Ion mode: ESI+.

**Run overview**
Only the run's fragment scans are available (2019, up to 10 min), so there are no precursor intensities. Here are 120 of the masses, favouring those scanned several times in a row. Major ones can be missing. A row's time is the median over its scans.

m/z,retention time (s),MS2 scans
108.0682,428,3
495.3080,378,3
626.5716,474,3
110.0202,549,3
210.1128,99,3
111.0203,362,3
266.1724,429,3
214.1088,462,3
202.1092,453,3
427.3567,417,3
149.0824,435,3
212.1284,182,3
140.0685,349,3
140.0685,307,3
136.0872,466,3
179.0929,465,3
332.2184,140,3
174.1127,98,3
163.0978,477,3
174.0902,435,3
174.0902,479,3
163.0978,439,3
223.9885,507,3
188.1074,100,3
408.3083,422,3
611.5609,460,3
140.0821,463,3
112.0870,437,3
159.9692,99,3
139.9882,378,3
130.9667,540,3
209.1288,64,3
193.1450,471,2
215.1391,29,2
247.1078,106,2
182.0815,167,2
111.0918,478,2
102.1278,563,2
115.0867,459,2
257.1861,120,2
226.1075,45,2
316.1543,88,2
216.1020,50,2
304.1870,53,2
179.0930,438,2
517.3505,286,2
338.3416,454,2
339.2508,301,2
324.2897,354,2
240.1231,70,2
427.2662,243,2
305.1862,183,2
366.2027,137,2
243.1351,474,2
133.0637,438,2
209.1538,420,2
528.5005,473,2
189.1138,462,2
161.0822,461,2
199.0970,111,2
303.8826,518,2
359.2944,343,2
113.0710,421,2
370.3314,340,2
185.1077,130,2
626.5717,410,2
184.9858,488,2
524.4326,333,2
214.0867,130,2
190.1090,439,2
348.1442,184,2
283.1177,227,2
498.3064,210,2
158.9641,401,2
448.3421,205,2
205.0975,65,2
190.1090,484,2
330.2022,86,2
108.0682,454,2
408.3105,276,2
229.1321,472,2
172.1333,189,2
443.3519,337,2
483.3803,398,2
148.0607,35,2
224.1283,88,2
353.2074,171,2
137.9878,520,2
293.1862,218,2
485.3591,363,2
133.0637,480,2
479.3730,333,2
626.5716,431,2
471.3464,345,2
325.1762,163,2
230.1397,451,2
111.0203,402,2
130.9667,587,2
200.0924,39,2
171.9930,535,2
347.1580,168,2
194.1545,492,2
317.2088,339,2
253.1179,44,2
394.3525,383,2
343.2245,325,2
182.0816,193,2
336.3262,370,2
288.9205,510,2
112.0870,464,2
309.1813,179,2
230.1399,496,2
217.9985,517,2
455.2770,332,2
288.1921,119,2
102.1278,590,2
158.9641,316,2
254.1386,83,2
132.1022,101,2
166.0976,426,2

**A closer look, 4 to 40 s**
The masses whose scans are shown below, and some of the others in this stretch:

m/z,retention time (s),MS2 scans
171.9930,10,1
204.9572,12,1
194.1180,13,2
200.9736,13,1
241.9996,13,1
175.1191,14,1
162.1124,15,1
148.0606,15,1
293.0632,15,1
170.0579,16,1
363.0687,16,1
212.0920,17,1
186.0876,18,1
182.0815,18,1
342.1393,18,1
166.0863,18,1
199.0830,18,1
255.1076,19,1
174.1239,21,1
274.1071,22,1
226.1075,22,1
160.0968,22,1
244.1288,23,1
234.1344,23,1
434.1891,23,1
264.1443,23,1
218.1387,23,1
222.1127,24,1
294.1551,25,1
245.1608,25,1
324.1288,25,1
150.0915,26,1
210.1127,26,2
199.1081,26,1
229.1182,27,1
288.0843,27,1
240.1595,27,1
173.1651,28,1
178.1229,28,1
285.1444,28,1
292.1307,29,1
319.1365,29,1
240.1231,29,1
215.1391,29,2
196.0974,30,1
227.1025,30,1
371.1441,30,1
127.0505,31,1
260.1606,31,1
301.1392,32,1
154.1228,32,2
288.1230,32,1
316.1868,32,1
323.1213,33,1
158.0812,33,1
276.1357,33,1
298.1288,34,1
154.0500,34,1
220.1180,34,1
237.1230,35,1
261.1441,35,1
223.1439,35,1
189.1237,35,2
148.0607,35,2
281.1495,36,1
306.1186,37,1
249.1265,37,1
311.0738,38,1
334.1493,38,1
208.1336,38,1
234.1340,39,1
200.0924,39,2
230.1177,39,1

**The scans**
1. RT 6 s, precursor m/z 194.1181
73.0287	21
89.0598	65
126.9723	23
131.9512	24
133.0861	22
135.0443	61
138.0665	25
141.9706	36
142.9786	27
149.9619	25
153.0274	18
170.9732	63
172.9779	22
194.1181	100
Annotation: Best ion formula, uncertain: C11H16NO2+. A better scan would help confirm this. Some main peaks are unassigned, so the spectrum may be mixed.

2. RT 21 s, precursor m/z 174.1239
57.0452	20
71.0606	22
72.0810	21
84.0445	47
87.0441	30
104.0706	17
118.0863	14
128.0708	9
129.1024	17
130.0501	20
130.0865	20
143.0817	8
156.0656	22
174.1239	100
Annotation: Ion C7H16N3O2+, likely [M+H]+ of C7H15N3O2; structure open.
Peak formulas, by exact mass:
174.1239: C7H16N3O2+ precursor
143.0817: C6H11N2O2+
130.0865: C6H12NO2+
129.1024: C6H13N2O+
128.0708: C6H10NO2+
118.0863: C5H12NO2+
104.0706: C4H10NO2+
87.0441: C4H7O2+
84.0445: C4H6NO+
72.0810: C4H10N+
71.0606: C3H7N2+
57.0452: C2H5N2+
Structure candidates for C7H15N3O2 [M+H]+, most likely first:
CN=C(NC)NCCCC(=O)O (in silico) 0.21
not listed 0.79

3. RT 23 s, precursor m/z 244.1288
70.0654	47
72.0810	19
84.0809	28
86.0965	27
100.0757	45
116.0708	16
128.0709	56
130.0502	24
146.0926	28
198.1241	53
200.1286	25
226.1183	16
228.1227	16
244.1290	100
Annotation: Ion C10H18N3O4+, likely [M+H]+ of C10H17N3O4; structure open.
Peak formulas, by exact mass:
244.1290: C10H18N3O4+ precursor
226.1183: C10H16N3O3+
198.1241: C9H16N3O2+
146.0926: C5H12N3O2+
130.0502: C5H8NO3+
128.0709: C6H10NO2+
116.0708: C5H10NO2+
100.0757: C5H10NO+
86.0965: C5H12N+
84.0809: C5H10N+
72.0810: C4H10N+
70.0654: C4H8N+
Structure candidates for C10H17N3O4 [M+H]+, most likely first:
glutaminylproline, NC(=O)CCC(N)C(=O)N1CCCC1C(=O)O 0.07
Prolyl-Gamma-glutamate, NC(CCC(=O)NC(=O)C1CCCN1)C(=O)O 0.03
not listed 0.90

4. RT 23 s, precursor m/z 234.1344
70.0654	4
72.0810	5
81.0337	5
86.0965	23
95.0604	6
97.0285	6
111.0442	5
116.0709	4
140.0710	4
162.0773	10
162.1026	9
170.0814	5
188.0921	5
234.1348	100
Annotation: Best ion formula, uncertain: C10H20NO5+. A better scan would help confirm this.
Peak formulas, by exact mass:
234.1348: C10H20NO5+ precursor
188.0921: C8H14NO4+
170.0814: C8H12NO3+
140.0710: C7H10NO2+
116.0709: C5H10NO2+
111.0442: C6H7O2+
97.0285: C5H5O2+
86.0965: C5H12N+
81.0337: C5H5O+
72.0810: C4H10N+
70.0654: C4H8N+

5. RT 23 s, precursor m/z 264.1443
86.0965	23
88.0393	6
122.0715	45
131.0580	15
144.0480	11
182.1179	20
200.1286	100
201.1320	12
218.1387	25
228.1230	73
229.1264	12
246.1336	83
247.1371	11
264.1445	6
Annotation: Ion C11H22NO6+, likely [M+H]+ of C11H21NO6; structure open. Likely class: Carboxylic acids and derivatives.
Peak formulas, by exact mass:
264.1445: C11H22NO6+ precursor
246.1336: C11H20NO5+
228.1230: C11H18NO4+
218.1387: C10H20NO4+
200.1286: C10H18NO3+
182.1179: C10H16NO2+
88.0393: C3H6NO2+
86.0965: C5H12N+
Structure candidates for C11H21NO6 [M+H]+, most likely first:
CC(C)CC(NCC(=O)C(O)C(O)CO)C(=O)O 0.19
CC(C)CC(NCC1(O)OCC(O)C1O)C(=O)O (in silico) 0.06
not listed 0.75

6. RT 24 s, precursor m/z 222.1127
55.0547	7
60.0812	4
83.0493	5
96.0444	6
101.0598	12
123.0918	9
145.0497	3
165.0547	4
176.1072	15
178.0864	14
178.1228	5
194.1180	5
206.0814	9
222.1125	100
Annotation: The ion is C12H16NO3+.
Peak formulas, by exact mass:
222.1125: C12H16NO3+ precursor
206.0814: C11H12NO3+
194.1180: C11H16NO2+
178.1228: C11H16NO+
178.0864: C10H12NO2+
176.1072: C11H14NO+
165.0547: C9H9O3+
101.0598: C5H9O2+
96.0444: C5H6NO+
83.0493: C5H7O+
60.0812: C3H10N+
55.0547: C4H7+

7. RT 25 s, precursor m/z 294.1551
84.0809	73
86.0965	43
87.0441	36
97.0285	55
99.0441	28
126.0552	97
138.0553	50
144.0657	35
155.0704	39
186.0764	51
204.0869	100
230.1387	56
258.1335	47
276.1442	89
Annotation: Ion C12H24NO7+, likely [M+H]+ of C12H23NO7; structure open.
Peak formulas, by exact mass:
276.1442: C12H22NO6+
258.1335: C12H20NO5+
230.1387: C11H20NO4+
204.0869: C8H14NO5+
155.0704: C8H11O3+
144.0657: C6H10NO3+
138.0553: C7H8NO2+
126.0552: C6H8NO2+
99.0441: C5H7O2+
97.0285: C5H5O2+
87.0441: C4H7O2+
86.0965: C5H12N+
84.0809: C5H10N+
Structure candidates for C12H23NO7 [M+H]+, most likely first:
CC(C)CC(NC(C=O)C(O)C(O)C(O)CO)C(=O)O 0.11
not listed 0.89

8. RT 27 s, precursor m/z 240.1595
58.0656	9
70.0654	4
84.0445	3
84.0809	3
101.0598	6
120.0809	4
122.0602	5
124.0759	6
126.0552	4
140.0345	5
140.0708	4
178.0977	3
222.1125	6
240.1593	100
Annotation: Best ion formula, uncertain: C13H22NO3+.
Peak formulas, by exact mass:
240.1593: C13H22NO3+ precursor
140.0708: C7H10NO2+
140.0345: C6H6NO3+
126.0552: C6H8NO2+
124.0759: C7H10NO+
122.0602: C7H8NO+
120.0809: C8H10N+
101.0598: C5H9O2+
84.0809: C5H10N+
84.0445: C4H6NO+
70.0654: C4H8N+
58.0656: C3H8N+

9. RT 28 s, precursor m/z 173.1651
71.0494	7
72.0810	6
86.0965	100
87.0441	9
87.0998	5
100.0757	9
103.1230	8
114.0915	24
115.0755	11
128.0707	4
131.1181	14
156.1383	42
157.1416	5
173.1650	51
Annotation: Ion C9H21N2O+, likely [M+H]+ of C9H20N2O; structure open. Likely class: Carboximidic acids and derivatives.
Peak formulas, by exact mass:
173.1650: C9H21N2O+ precursor
156.1383: C9H18NO+
131.1181: C6H15N2O+
114.0915: C6H12NO+
103.1230: C5H15N2+
100.0757: C5H10NO+
86.0965: C5H12N+
72.0810: C4H10N+
71.0494: C4H7O+
Structure candidates for C9H20N2O [M+H]+, most likely first:
N-(5-aminopentyl)butanamide, CCCC(=O)NCCCCCN (in silico) 0.10
N-(5-aminopentyl)-2-methylpropanamide, CC(C)C(=O)NCCCCCN 0.09
not listed 0.81

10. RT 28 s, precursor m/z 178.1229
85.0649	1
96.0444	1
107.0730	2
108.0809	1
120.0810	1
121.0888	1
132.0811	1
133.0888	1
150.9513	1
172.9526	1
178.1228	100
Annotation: The ion is C11H16NO+.
Peak formulas, by exact mass:
178.1228: C11H16NO+ precursor
132.0811: C9H10N+
121.0888: C8H11N+•
120.0810: C8H10N+
108.0809: C7H10N+
107.0730: C7H9N+•
96.0444: C5H6NO+
85.0649: C5H9O+

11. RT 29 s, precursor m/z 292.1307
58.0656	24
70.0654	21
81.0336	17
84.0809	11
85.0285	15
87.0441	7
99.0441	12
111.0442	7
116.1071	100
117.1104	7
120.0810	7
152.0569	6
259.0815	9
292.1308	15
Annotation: Fragments with one fitting formula: 120.0810 C8H10N+, 116.1071 C6H14NO+, 111.0442 C6H7O2+, 99.0441 C5H7O2+, 87.0441 C4H7O2+, 85.0285 C4H5O2+, 84.0809 C5H10N+, 81.0336 C5H5O+, 70.0654 C4H8N+, 58.0656 C3H8N+. Commonly read as 70.0654 (proline immonium), though other structures fit. Candidate ion formulas, none certain: C12H23NO5P+ 0.36.

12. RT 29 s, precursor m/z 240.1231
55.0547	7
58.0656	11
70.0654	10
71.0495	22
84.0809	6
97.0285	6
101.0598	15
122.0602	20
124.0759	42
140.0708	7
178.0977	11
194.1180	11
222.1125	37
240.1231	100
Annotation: Ion C12H18NO4+, likely [M+H]+ of C12H17NO4; structure open.
Peak formulas, by exact mass:
240.1231: C12H18NO4+ precursor
222.1125: C12H16NO3+
194.1180: C11H16NO2+
140.0708: C7H10NO2+
124.0759: C7H10NO+
122.0602: C7H8NO+
101.0598: C5H9O2+
97.0285: C5H5O2+
84.0809: C5H10N+
71.0495: C4H7O+
70.0654: C4H8N+
58.0656: C3H8N+
55.0547: C4H7+
Structure candidates for C12H17NO4 [M+H]+, most likely first:
2-(hydroxymethyl)-5-(4-methoxyanilino)oxolan-3-ol, COc1ccc(NC2CC(O)C(CO)O2)cc1 0.09
O=C1C(O)C23CCCOC2OCC32CCCN12 0.03
not listed 0.88

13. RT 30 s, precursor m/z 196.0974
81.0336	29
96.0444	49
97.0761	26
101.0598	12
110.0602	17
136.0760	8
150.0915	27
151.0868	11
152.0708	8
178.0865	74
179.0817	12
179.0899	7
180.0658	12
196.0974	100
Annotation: The ion is C10H14NO3+.
Peak formulas, by exact mass:
196.0974: C10H14NO3+ precursor
180.0658: C9H10NO3+
178.0865: C10H12NO2+
152.0708: C8H10NO2+
150.0915: C9H12NO+
136.0760: C8H10NO+
110.0602: C6H8NO+
101.0598: C5H9O2+
96.0444: C5H6NO+
81.0336: C5H5O+

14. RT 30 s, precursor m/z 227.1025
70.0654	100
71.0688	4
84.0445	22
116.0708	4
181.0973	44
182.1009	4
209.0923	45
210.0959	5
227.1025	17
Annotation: The ion is C10H15N2O4+. Likely class: Carboxylic acids and derivatives.
Peak formulas, by exact mass:
227.1025: C10H15N2O4+ precursor
209.0923: C10H13N2O3+
181.0973: C9H13N2O2+
84.0445: C4H6NO+
70.0654: C4H8N+

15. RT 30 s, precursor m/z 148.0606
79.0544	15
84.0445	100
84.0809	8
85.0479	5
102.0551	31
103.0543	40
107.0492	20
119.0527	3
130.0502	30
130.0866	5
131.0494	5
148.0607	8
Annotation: [M+H]+ of C5H9NO4; probably glutamic acid, NC(CCC(=O)O)C(=O)O or a near isomer. Likely class: Carboxylic acids and derivatives.
Peak formulas, by exact mass:
148.0607: C5H10NO4+ precursor
130.0502: C5H8NO3+
102.0551: C4H8NO2+
84.0445: C4H6NO+
Structure candidates for C5H9NO4 [M+H]+, most likely first:
glutamic acid, NC(CCC(=O)O)C(=O)O 0.47
not listed 0.53

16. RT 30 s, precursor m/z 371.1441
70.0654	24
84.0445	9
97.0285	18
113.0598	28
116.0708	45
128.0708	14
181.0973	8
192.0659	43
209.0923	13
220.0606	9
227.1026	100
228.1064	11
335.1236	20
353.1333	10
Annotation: The ion is C16H23N2O8+. Likely class: Carboxylic acids and derivatives.
Peak formulas, by exact mass:
335.1236: C16H19N2O6+
227.1026: C10H15N2O4+
220.0606: C11H10NO4+
209.0923: C10H13N2O3+
192.0659: C10H10NO3+
181.0973: C9H13N2O2+
128.0708: C6H10NO2+
116.0708: C5H10NO2+
113.0598: C6H9O2+
97.0285: C5H5O2+
84.0445: C4H6NO+
70.0654: C4H8N+

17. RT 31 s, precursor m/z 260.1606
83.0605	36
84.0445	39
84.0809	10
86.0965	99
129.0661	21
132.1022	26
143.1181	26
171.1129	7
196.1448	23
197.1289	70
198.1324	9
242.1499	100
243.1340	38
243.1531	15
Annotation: Ion C11H22N3O4+, likely [M+H]+ of C11H21N3O4; structure open. Likely class: Carboxylic acids and derivatives.
Peak formulas, by exact mass:
243.1340: C11H19N2O4+
242.1499: C11H20N3O3+
197.1289: C10H17N2O2+
196.1448: C10H18N3O+
171.1129: C8H15N2O2+
143.1181: C7H15N2O+
132.1022: C6H14NO2+
129.0661: C5H9N2O2+
86.0965: C5H12N+
84.0809: C5H10N+
84.0445: C4H6NO+
83.0605: C4H7N2+
Structure candidates for C11H21N3O4 [M+H]+, most likely first:
Gln-Ile, CCC(C)C(NC(=O)C(N)CCC(N)=O)C(=O)O 0.10
Gln-Leu, CC(C)CC(NC(=O)C(N)CCC(N)=O)C(=O)O 0.06
not listed 0.84

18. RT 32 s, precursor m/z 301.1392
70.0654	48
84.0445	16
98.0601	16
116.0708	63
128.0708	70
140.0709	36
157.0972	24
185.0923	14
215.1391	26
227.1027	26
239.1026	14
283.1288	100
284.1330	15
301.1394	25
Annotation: Ion C13H21N2O6+, likely [M+H]+ of C13H20N2O6; structure open.
Peak formulas, by exact mass:
301.1394: C13H21N2O6+ precursor
283.1288: C13H19N2O5+
239.1026: C11H15N2O4+
227.1027: C10H15N2O4+
215.1391: C10H19N2O3+
185.0923: C8H13N2O3+
157.0972: C7H13N2O2+
140.0709: C7H10NO2+
128.0708: C6H10NO2+
116.0708: C5H10NO2+
98.0601: C5H8NO+
84.0445: C4H6NO+
70.0654: C4H8N+

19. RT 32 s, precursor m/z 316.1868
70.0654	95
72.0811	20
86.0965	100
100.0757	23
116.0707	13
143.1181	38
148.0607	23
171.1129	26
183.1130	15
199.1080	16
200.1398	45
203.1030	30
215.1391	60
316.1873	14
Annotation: Ion C14H26N3O5+, likely [M+H]+ of C14H25N3O5; structure open.
Peak formulas, by exact mass:
316.1873: C14H26N3O5+ precursor
215.1391: C10H19N2O3+
203.1030: C8H15N2O4+
200.1398: C9H18N3O2+
199.1080: C9H15N2O3+
183.1130: C9H15N2O2+
171.1129: C8H15N2O2+
148.0607: C5H10NO4+
143.1181: C7H15N2O+
116.0707: C5H10NO2+
100.0757: C5H10NO+
86.0965: C5H12N+
72.0811: C4H10N+
70.0654: C4H8N+

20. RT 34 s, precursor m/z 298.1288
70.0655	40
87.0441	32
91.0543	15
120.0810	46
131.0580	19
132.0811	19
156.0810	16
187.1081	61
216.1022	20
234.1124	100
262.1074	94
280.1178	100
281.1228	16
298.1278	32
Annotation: Ion C14H20NO6+, likely [M+H]+ of C14H19NO6; structure open.
Peak formulas, by exact mass:
298.1278: C14H20NO6+ precursor
280.1178: C14H18NO5+
262.1074: C14H16NO4+
234.1124: C13H16NO3+
216.1022: C13H14NO2+
156.0810: C11H10N+
132.0811: C9H10N+
120.0810: C8H10N+
91.0543: C7H7+
87.0441: C4H7O2+
70.0655: C4H8N+
Structure candidates for C14H19NO6 [M+H]+, most likely first:
O=C(O)C(Cc1ccccc1)NCC1(O)OCC(O)C1O 0.25
O=C(O)C(Cc1ccccc1)NCC(=O)C(O)C(O)CO 0.09
not listed 0.66

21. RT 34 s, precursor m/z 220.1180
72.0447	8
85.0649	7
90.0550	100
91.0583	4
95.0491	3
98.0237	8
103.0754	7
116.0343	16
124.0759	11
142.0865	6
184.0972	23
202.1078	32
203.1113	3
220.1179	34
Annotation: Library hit: pantothenic acid; C9H17NO5; [M+H]+; C(O)(C(=O)NCCC(=O)O)C(C)(C)CO. Compound class: Organic oxygen compounds > Organooxygen compounds.
Peak formulas, by exact mass:
220.1179: C9H18NO5+ precursor
202.1078: C9H16NO4+
184.0972: C9H14NO3+
142.0865: C7H12NO2+
124.0759: C7H10NO+
116.0343: C4H6NO3+
103.0754: C5H11O2+
98.0237: C4H4NO2+
95.0491: C6H7O+
90.0550: C3H8NO2+
85.0649: C5H9O+
72.0447: C3H6NO+

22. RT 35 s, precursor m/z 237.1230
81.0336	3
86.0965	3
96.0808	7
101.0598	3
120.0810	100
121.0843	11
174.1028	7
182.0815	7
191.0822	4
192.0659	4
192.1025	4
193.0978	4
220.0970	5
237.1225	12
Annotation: The ion is C12H17N2O3+. Likely class: Carboxylic acids and derivatives.
Peak formulas, by exact mass:
237.1225: C12H17N2O3+ precursor
220.0970: C12H14NO3+
193.0978: C10H13N2O2+
192.0659: C10H10NO3+
182.0815: C9H12NO3+
120.0810: C8H10N+
96.0808: C6H10N+

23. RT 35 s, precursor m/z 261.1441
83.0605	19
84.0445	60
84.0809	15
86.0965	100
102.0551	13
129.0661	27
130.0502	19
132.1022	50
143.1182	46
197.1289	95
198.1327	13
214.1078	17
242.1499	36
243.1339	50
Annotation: Ion C11H21N2O5+, likely [M+H]+ of C11H20N2O5; structure open. Likely class: Carboxylic acids and derivatives.
Peak formulas, by exact mass:
243.1339: C11H19N2O4+
214.1078: C10H16NO4+
197.1289: C10H17N2O2+
143.1182: C7H15N2O+
132.1022: C6H14NO2+
130.0502: C5H8NO3+
129.0661: C5H9N2O2+
102.0551: C4H8NO2+
86.0965: C5H12N+
84.0809: C5H10N+
84.0445: C4H6NO+
83.0605: C4H7N2+
Structure candidates for C11H20N2O5 [M+H]+, most likely first:
glutamylisoleucine, CCC(C)C(NC(=O)C(N)CCC(=O)O)C(=O)O 0.43
Glu-Leu, CC(C)CC(NC(=O)C(N)CCC(=O)O)C(=O)O 0.03
gamma-Glu-Ile, CCC(C)C(NC(=O)CCC(N)C(=O)O)C(=O)O 0.03
not listed 0.51

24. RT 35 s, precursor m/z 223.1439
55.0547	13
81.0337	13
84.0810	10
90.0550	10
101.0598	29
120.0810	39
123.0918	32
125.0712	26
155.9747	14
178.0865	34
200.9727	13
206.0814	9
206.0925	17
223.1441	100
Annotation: The ion is C12H19N2O2+.
Peak formulas, by exact mass:
223.1441: C12H19N2O2+ precursor
178.0865: C10H12NO2+
125.0712: C6H9N2O+
123.0918: C7H11N2+
120.0810: C8H10N+
101.0598: C5H9O2+
90.0550: C3H8NO2+
84.0810: C5H10N+
81.0337: C5H5O+
55.0547: C4H7+

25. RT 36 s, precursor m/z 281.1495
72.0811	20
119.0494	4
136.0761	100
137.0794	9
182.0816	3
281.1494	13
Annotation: The ion is C14H21N2O4+. Likely class: Carboxylic acids and derivatives.
Peak formulas, by exact mass:
281.1494: C14H21N2O4+ precursor
136.0761: C8H10NO+
119.0494: C8H7O+
72.0811: C4H10N+

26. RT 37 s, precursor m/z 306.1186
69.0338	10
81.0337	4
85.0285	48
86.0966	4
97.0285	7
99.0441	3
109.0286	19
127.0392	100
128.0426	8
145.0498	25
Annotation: The ion is C12H20NO8+. Likely class: Organooxygen compounds.
Peak formulas, by exact mass:
145.0498: C6H9O4+
127.0392: C6H7O3+
109.0286: C6H5O2+
97.0285: C5H5O2+
85.0285: C4H5O2+
81.0337: C5H5O+
69.0338: C4H5O+

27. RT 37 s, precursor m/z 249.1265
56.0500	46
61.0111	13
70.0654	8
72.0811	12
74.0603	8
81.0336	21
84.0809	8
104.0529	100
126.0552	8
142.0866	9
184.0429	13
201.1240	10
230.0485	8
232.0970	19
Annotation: Level 3: C10H20N2O3S | [M+H]+ | met-val or isomer | CSCCC(N)C(=O)NC(C(=O)O)C(C)C. Class: Organic acids and derivatives > Carboxylic acids and derivatives.
Peak formulas, by exact mass:
201.1240: C9H17N2O3+
104.0529: C4H10NS+
84.0809: C5H10N+
74.0603: C3H8NO+
72.0811: C4H10N+
70.0654: C4H8N+
61.0111: C2H5S+
56.0500: C3H6N+

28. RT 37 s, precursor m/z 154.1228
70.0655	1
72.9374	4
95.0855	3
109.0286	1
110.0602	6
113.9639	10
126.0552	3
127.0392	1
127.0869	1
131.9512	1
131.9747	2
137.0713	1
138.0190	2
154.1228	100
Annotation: Best ion formula, uncertain: C9H16NO+.

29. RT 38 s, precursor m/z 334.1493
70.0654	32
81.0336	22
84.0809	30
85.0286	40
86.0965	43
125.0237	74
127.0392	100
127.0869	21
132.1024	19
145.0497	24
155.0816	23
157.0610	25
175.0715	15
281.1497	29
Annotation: Best ion formula, uncertain: C14H24NO8+.
Peak formulas, by exact mass:
145.0497: C6H9O4+
132.1024: C6H14NO2+
127.0392: C6H7O3+
125.0237: C6H5O3+
86.0965: C5H12N+
85.0286: C4H5O2+
84.0809: C5H10N+
81.0336: C5H5O+
70.0654: C4H8N+

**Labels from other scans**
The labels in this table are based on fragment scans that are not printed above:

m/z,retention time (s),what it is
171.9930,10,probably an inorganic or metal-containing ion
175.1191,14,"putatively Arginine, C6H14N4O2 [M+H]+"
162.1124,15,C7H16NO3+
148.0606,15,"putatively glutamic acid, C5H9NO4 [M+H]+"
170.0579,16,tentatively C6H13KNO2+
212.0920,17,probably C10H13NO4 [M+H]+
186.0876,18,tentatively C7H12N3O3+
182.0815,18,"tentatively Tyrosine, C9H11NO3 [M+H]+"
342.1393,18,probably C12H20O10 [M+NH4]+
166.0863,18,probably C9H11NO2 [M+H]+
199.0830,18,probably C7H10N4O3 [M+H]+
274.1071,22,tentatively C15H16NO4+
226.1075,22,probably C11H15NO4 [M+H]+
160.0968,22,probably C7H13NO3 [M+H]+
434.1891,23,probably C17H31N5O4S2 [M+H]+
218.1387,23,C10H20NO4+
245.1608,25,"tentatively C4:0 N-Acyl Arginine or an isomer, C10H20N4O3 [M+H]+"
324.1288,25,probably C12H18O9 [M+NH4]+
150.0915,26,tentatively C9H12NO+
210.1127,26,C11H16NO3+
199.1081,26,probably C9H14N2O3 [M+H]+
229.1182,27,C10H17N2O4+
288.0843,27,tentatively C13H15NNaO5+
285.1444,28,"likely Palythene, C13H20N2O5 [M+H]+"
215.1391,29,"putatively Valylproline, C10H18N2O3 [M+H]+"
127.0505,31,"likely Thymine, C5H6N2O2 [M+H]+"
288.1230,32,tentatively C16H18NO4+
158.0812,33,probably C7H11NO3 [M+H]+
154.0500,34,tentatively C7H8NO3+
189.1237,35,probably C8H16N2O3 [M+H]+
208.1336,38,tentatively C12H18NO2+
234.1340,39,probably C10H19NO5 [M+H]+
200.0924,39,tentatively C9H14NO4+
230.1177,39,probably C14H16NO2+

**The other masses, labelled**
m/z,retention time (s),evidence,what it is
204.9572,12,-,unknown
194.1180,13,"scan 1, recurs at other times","tentatively C11H16NO2+ (the spectrum may be mixed) (perhaps background, or a peak's tail)"
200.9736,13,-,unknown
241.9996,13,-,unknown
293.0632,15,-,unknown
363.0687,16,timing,probably [M+K]+ of the molecule that gives 342.1393 (C12H20O10)
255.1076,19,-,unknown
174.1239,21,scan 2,probably C7H15N3O2 [M+H]+
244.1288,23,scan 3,probably C10H17N3O4 [M+H]+
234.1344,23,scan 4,tentatively C10H20NO5+
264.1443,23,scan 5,probably C11H21NO6 [M+H]+
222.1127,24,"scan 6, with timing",probably [M+H-H2O]+ of the molecule that gives 240.1231 (C12H17NO4)
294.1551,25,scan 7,probably C12H23NO7 [M+H]+
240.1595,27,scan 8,tentatively C13H22NO3+
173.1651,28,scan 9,probably C9H20N2O [M+H]+
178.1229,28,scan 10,C11H16NO+
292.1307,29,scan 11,unknown
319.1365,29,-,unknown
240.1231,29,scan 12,probably C12H17NO4 [M+H]+
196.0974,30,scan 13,C10H14NO3+
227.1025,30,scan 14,C10H15N2O4+
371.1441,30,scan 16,C16H23N2O8+
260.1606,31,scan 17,probably C11H21N3O4 [M+H]+
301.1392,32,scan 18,probably C13H20N2O6 [M+H]+
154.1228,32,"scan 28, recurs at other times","tentatively C9H16NO+ (perhaps background, or a peak's tail)"
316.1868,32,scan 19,probably C14H25N3O5 [M+H]+
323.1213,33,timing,probably [M+Na]+ of the molecule that gives 301.1392 (C13H20N2O6)
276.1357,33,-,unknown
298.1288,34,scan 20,probably C14H19NO6 [M+H]+
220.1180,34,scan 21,"putatively pantothenic acid, C9H17NO5 [M+H]+"
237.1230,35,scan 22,C12H17N2O3+
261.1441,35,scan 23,probably C11H20N2O5 [M+H]+
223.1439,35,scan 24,C12H19N2O2+
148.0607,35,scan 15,"likely glutamic acid or an isomer, C5H9NO4 [M+H]+"
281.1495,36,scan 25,C14H21N2O4+
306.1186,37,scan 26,C12H20NO8+
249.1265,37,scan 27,"tentatively met-val or an isomer, C10H20N2O3S [M+H]+"
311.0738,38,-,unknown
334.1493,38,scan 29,tentatively C14H24NO8+

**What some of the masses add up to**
- At 18 s, 2 masses probably come from one molecule, C12H20O10: 342.1393 [M+NH4]+ and 363.0687 [M+K]+.
- At 29 s, 2 masses probably come from one molecule, C12H17NO4: 240.1231 [M+H]+ and 222.1127 [M+H-H2O]+.
- At 32 s, 2 masses probably come from one molecule, C13H20N2O6: 301.1392 [M+H]+ and 323.1213 [M+Na]+.